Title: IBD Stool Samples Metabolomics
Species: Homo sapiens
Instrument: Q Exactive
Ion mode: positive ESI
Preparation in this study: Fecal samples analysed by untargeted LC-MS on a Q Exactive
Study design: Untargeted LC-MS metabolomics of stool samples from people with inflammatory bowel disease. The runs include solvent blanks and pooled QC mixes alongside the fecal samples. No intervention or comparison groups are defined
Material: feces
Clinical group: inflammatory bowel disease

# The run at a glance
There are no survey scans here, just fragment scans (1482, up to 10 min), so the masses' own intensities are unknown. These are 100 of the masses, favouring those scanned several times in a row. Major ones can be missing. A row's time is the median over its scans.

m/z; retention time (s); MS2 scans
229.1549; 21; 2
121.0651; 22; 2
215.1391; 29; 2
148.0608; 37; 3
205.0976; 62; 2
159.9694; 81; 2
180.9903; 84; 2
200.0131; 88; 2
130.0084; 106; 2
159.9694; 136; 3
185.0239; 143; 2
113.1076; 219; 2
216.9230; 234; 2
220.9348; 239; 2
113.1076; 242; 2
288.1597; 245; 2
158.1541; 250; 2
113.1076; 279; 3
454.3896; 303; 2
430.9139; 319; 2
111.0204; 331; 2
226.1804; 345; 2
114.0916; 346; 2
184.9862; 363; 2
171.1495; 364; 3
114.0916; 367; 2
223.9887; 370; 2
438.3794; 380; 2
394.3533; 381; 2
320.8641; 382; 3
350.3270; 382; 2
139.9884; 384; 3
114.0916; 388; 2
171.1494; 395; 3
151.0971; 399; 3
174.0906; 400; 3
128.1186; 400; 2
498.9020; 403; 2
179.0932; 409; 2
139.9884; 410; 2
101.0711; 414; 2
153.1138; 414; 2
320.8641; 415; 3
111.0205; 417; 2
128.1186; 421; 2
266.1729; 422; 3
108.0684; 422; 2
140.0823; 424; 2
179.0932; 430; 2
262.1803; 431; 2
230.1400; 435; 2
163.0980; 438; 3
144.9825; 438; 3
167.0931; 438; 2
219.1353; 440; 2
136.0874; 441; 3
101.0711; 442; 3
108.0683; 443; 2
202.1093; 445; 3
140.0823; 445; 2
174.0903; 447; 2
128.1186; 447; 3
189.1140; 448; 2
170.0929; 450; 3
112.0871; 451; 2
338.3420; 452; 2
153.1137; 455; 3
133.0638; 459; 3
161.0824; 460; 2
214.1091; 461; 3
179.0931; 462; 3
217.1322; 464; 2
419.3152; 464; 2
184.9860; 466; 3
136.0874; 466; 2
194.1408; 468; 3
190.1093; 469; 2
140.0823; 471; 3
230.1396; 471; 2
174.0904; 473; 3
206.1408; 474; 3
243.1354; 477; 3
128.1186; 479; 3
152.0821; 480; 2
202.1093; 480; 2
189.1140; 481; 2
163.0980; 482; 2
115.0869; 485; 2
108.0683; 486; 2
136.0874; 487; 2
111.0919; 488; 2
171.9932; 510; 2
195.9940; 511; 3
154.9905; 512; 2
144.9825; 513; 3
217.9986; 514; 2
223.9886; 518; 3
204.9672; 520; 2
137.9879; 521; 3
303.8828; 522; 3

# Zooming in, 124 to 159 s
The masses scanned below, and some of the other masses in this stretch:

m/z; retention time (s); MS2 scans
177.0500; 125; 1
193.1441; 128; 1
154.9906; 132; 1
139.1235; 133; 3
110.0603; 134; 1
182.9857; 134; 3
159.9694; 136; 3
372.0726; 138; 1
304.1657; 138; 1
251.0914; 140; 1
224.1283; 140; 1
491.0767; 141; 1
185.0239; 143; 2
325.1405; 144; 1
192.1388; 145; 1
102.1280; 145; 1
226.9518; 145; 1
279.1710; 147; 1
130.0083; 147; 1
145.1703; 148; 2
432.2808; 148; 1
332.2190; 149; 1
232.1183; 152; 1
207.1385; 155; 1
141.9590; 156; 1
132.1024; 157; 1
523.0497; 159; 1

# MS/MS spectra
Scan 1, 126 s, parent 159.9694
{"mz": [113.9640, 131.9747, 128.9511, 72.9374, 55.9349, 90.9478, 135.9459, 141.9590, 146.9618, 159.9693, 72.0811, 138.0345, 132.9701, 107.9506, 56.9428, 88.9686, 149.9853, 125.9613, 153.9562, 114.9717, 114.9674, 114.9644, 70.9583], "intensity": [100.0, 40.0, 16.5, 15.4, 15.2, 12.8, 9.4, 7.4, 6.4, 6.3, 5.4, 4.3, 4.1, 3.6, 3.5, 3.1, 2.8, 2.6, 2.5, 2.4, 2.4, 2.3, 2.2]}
Likely inorganic or metal-containing ion. (p = 0.80)

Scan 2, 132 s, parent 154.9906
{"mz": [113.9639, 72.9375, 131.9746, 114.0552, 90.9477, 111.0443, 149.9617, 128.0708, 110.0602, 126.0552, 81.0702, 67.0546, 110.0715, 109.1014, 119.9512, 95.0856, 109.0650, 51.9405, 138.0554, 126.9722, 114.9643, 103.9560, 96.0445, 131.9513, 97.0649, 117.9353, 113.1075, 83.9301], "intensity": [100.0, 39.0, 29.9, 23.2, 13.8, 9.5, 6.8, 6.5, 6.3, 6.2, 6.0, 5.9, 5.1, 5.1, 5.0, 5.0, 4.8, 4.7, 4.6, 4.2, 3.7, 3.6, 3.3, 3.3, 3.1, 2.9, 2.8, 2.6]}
Reads as iron adduct ion (FeC4H7N2O+). (p = 0.97)

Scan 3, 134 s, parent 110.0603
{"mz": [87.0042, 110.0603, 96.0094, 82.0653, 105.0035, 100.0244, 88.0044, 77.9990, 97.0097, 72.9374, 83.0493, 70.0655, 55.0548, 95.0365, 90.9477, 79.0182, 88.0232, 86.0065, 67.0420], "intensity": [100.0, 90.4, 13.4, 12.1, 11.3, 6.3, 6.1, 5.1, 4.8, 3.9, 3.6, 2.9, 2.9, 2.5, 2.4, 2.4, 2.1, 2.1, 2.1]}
Composition C6H8NO+; not identified further. This scan alone may not settle the call. Some main peaks are unassigned, so the spectrum may be mixed.

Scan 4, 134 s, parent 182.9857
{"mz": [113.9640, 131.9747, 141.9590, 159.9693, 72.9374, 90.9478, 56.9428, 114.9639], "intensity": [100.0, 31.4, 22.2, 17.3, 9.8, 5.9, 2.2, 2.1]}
Likely inorganic or metal-containing ion. (p = 0.80)

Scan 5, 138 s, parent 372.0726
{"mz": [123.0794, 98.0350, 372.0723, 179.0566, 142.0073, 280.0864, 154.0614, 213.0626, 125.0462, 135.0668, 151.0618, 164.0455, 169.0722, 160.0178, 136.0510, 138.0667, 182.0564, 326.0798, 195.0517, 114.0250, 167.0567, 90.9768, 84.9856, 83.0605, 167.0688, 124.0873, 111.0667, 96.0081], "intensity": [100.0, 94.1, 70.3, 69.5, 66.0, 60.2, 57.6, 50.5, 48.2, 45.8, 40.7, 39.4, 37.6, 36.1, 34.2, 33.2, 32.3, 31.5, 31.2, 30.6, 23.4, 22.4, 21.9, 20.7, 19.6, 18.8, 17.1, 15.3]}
Fragments with one fitting formula: 169.0722 C6H9N4O2+, 167.0567 C6H7N4O2+, 154.0614 C6H8N3O2+, 151.0618 C6H7N4O+, 138.0667 C6H8N3O+, 135.0668 C6H7N4+, 124.0873 C6H10N3+, 111.0667 C4H7N4+, 98.0350 C3H4N3O+, 96.0081 C4H2NO2+, 83.0605 C4H7N2+.

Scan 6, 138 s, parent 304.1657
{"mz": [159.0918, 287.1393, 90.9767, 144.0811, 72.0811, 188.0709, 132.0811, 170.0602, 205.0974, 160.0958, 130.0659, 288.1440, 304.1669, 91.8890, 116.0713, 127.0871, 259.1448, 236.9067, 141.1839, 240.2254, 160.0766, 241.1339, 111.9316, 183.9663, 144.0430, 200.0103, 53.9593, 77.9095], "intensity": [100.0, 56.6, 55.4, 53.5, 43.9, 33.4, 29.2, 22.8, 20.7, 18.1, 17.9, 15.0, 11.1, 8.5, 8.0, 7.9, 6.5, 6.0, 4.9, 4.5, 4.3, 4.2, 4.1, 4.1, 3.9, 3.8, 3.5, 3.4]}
Likely tryptophylvaline, CC(C)C(NC(=O)C(N)Cc1c[nH]c2ccccc12)C(=O)O or a close isomer (C16H21N3O3, [M+H]+). (p = 0.72). Class: Carboxylic acids and derivatives.
Fragment ions:
m/z 72.0811 C4H10N+
m/z 116.0713 C5H10NO2+
m/z 127.0871 C6H11N2O+
m/z 130.0659 C9H8N+
m/z 132.0811 C9H10N+
m/z 144.0811 C10H10N+
m/z 159.0918 C10H11N2+
m/z 160.0766 C10H10NO+
m/z 170.0602 C11H8NO+
m/z 188.0709 C11H10NO2+
m/z 205.0974 C11H13N2O2+ loss of C5H9NO
m/z 241.1339 C15H17N2O+ loss of CH5NO2
m/z 259.1448 C15H19N2O2+ loss of CH3NO
m/z 287.1393 C16H19N2O3+ loss of NH3
m/z 304.1669 precursor

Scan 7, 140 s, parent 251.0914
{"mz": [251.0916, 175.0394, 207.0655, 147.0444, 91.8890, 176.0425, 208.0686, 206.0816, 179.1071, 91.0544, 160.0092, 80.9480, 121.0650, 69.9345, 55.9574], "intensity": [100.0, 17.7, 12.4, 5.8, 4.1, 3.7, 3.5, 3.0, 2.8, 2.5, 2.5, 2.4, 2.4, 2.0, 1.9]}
Ion C13H15O5+, likely [M+H]+ of C13H14O5; structure open. (p = 0.71).
Fragment ions:
m/z 91.0544 C7H7+
m/z 121.0650 C8H9O+
m/z 147.0444 C9H7O2+
m/z 175.0394 C10H7O3+ loss of C3H8O2
m/z 179.1071 C11H15O2+ loss of C2O3
m/z 207.0655 C11H11O4+ loss of C2H4O
m/z 251.0916 precursor
Possible structures (probability):
ethenyl (E)-3-(4-hydroxy-3,5-dimethoxyphenyl)prop-2-enoate, C=COC(=O)C=Cc1cc(OC)c(O)c(OC)c1 as [M+H]+: 0.13
COc1cc(C=CC(=O)OCCO)cc(OC)c1O as [M+H-H2O]+: 0.09
something else: 0.78

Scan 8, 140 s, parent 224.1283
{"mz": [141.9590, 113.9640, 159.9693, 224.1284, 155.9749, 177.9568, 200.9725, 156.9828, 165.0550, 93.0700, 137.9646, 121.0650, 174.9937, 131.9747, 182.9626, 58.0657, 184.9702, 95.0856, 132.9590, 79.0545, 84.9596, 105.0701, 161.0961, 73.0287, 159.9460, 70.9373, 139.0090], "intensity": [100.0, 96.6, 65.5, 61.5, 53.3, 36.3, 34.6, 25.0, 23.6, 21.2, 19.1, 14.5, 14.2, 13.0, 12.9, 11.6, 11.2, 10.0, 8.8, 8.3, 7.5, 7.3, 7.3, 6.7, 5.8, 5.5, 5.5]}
Composition C12H18NO3+; not identified further. This scan alone may not settle the call. Some main peaks are unassigned, so the spectrum may be mixed.

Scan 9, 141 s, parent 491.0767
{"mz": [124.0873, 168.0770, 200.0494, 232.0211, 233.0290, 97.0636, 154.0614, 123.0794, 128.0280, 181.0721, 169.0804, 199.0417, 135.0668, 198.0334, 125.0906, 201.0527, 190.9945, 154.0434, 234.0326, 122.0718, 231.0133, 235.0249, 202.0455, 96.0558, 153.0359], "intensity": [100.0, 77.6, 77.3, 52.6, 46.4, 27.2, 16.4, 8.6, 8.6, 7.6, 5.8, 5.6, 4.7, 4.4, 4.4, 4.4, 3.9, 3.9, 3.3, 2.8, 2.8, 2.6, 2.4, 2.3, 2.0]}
Fragments with one fitting formula: 168.0770 C7H10N3O2+, 154.0614 C6H8N3O2+, 124.0873 C6H10N3+.

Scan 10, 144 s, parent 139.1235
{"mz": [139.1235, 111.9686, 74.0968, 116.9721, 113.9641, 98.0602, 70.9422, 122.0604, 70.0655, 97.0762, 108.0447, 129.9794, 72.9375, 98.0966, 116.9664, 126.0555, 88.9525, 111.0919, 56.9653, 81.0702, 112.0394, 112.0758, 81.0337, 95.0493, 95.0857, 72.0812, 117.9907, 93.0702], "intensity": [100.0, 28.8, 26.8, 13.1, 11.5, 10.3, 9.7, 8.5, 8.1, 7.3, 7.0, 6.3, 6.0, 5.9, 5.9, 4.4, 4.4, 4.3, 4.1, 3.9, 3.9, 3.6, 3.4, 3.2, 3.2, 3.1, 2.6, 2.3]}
Tentative composition C8H15N2+. This spectrum alone may not be enough to confirm it.

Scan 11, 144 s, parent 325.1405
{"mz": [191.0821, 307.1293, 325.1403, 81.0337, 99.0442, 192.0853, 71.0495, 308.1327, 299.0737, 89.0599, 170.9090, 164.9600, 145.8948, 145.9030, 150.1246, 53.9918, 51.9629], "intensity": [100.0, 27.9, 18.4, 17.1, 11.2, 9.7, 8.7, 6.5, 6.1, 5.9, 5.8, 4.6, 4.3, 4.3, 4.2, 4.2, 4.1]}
[M+H]+ of C15H20N2O6, probably Quinoxalinedione + 2Methyl +, Cc1cc2[nH]c(=O)c(=O)n(CC(O)C(O)C(O)CO)c2cc1C. (p = 0.80). Class: Diazanaphthalenes.
Fragment ions:
m/z 71.0495 C4H7O+
m/z 81.0337 C5H5O+
m/z 89.0599 C4H9O2+
m/z 99.0442 C5H7O2+
m/z 191.0821 C10H11N2O2+
m/z 307.1293 C15H19N2O5+ loss of H2O
m/z 325.1403 precursor
Possible structures for C15H20N2O6 [M+H]+ (probability):
Quinoxalinedione + 2Methyl +, Cc1cc2[nH]c(=O)c(=O)n(CC(O)C(O)C(O)CO)c2cc1C: 0.80
something else: 0.20

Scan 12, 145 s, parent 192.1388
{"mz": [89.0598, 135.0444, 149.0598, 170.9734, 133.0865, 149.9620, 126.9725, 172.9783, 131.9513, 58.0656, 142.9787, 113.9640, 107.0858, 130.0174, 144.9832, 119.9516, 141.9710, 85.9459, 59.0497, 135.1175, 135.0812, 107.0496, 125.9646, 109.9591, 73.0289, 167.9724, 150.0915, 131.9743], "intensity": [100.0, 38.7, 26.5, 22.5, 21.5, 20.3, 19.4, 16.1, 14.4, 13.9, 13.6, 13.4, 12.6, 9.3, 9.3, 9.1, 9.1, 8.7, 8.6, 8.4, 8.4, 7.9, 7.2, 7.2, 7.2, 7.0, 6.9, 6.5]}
Composition C12H18NO+; not identified further. This scan alone may not settle the call. Some main peaks are unassigned, so the spectrum may be mixed.

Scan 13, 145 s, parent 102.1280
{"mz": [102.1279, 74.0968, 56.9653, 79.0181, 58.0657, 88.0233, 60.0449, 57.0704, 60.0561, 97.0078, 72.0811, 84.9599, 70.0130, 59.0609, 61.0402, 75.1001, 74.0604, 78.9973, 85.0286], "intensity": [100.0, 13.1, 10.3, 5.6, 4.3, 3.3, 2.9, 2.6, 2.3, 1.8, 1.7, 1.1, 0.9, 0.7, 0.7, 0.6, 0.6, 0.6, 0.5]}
[M+H]+ of C6H15N; best candidate, uncertain: Triethylamine, CCN(CC)CC.

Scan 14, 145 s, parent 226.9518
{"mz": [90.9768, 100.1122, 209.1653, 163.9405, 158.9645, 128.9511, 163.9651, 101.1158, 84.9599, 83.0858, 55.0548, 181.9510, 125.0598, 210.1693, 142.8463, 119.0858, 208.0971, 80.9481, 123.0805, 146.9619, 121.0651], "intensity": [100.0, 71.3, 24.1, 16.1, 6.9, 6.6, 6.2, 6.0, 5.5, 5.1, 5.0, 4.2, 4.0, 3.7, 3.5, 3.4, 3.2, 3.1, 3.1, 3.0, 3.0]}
Likely salt cluster ion. (p = 0.97)

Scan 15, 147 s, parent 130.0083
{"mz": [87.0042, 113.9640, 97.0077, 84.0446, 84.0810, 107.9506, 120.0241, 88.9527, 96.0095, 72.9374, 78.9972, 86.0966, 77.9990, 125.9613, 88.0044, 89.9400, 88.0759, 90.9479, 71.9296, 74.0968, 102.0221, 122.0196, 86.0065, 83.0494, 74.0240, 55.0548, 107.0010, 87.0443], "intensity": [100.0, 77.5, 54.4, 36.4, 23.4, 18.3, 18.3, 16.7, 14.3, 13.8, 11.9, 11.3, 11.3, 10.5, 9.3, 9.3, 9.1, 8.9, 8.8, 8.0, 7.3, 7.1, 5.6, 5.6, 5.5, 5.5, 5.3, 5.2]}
Not annotated.

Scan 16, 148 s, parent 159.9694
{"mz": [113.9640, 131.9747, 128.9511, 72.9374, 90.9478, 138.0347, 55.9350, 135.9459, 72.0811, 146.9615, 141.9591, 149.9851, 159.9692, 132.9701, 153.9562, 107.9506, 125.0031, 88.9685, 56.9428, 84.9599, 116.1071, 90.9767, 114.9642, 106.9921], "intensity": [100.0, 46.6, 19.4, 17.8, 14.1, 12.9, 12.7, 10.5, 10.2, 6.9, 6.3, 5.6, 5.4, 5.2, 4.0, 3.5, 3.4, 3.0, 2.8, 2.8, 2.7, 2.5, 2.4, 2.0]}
Likely inorganic or metal-containing ion. (p = 0.80)

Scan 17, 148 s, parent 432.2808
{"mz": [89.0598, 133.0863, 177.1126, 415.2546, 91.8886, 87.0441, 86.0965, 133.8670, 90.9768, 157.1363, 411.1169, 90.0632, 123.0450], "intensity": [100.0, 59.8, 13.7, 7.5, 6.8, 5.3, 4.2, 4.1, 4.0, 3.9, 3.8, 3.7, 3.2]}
[M+NH4]+ of C18H38O10, probably Nonaethylene glycol, OCCOCCOCCOCCOCCOCCOCCOCCOCCO. (p = 0.86). Class: Organooxygen compounds.
Fragment ions:
m/z 87.0441 C4H7O2+
m/z 89.0598 C4H9O2+
m/z 133.0863 C6H13O3+
m/z 177.1126 C8H17O4+
m/z 415.2546 C18H39O10+ loss of NH3
Possible structures for C18H38O10 [M+NH4]+ (probability):
Nonaethylene glycol, OCCOCCOCCOCCOCCOCCOCCOCCOCCO: 0.86
something else: 0.14

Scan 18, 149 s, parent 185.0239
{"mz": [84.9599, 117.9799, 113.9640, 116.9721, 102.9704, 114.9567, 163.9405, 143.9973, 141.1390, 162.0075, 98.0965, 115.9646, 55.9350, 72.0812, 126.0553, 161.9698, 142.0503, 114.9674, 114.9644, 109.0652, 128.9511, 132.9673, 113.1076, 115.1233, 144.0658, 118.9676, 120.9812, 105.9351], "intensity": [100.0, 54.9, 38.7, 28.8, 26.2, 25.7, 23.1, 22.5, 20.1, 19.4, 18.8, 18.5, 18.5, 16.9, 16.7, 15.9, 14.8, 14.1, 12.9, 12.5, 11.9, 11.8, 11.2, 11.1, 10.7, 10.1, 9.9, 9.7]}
Likely inorganic or metal-containing ion. (p = 0.80)

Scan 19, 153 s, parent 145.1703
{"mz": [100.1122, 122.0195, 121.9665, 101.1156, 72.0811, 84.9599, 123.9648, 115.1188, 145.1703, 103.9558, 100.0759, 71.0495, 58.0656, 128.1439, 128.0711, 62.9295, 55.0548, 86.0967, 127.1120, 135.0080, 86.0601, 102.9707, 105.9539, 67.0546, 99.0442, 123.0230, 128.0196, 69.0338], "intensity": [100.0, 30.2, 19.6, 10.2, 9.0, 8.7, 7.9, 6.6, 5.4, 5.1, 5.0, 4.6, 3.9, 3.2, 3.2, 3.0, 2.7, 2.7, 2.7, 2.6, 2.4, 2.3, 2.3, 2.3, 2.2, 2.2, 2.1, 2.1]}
Ion C8H21N2+, likely [M+H]+ of C8H20N2; structure open. (p = 0.92). Class: Organonitrogen compounds.
Fragment ions:
m/z 72.0811 C4H10N+ loss of C4H11N
m/z 100.1122 C6H14N+ loss of C2H7N
m/z 145.1703 precursor

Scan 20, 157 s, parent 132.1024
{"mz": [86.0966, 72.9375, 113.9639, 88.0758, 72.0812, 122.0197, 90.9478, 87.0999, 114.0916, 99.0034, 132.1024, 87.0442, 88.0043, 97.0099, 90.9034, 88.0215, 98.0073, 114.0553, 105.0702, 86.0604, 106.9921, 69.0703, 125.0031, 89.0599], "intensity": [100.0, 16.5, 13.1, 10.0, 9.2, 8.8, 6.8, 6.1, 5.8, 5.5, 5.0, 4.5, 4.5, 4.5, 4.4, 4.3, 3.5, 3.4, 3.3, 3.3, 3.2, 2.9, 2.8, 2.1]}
Ion C6H14NO2+, likely [M+H]+ of C6H13NO2; structure open. (p = 0.98). Class: Carboxylic acids and derivatives.
Fragment ions:
m/z 72.0812 C4H10N+ loss of C2H4O2
m/z 86.0966 C5H12N+ loss of CH2O2
m/z 87.0442 C4H7O2+ loss of C2H7N
m/z 88.0758 C4H10NO+ loss of C2H4O
m/z 114.0916 C6H12NO+ loss of H2O
m/z 132.1024 precursor
Possible structures for C6H13NO2 [M+H]+ (probability):
Leucine, CC(C)CC(N)C(=O)O: 0.29
Isoleucine, CCC(C)C(N)C(=O)O: 0.12
Norleucine, CCCCC(N)C(=O)O: 0.05
something else: 0.54

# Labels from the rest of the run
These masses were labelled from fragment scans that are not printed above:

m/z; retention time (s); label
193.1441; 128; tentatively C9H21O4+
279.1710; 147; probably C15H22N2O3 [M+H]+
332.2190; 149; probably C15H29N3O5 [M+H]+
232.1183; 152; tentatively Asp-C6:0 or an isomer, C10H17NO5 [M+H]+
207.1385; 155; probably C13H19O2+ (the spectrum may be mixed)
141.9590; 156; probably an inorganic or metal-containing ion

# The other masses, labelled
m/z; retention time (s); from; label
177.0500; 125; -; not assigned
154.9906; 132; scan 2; probably an iron adduct ion
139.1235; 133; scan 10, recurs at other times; tentatively C8H15N2+ (perhaps background, or a peak's tail)
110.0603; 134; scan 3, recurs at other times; probably C6H8NO+ (the spectrum may be mixed) (perhaps background, or a peak's tail)
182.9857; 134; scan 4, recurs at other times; probably an inorganic or metal-containing ion (perhaps background, or a peak's tail)
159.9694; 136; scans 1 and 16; probably an inorganic or metal-containing ion
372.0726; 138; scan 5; not assigned
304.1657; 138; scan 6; likely tryptophylvaline or an isomer, C16H21N3O3 [M+H]+
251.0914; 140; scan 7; probably C13H14O5 [M+H]+
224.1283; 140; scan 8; probably C12H18NO3+ (the spectrum may be mixed)
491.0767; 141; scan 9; not assigned
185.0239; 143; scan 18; probably an inorganic or metal-containing ion
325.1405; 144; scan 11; likely Quinoxalinedione + 2Methyl +, C15H20N2O6 [M+H]+
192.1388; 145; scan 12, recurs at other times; probably C12H18NO+ (the spectrum may be mixed) (perhaps background, or a peak's tail)
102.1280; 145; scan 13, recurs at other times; tentatively Triethylamine, C6H15N [M+H]+, usually a lab contaminant (perhaps background, or a peak's tail)
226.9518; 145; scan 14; probably a salt cluster ion
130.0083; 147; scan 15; not assigned
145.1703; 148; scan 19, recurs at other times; probably C8H20N2 [M+H]+ (perhaps background, or a peak's tail)
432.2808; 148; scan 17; likely Nonaethylene glycol, C18H38O10 [M+NH4]+, usually a lab contaminant
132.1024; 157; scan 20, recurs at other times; probably C6H13NO2 [M+H]+ (perhaps background, or a peak's tail)
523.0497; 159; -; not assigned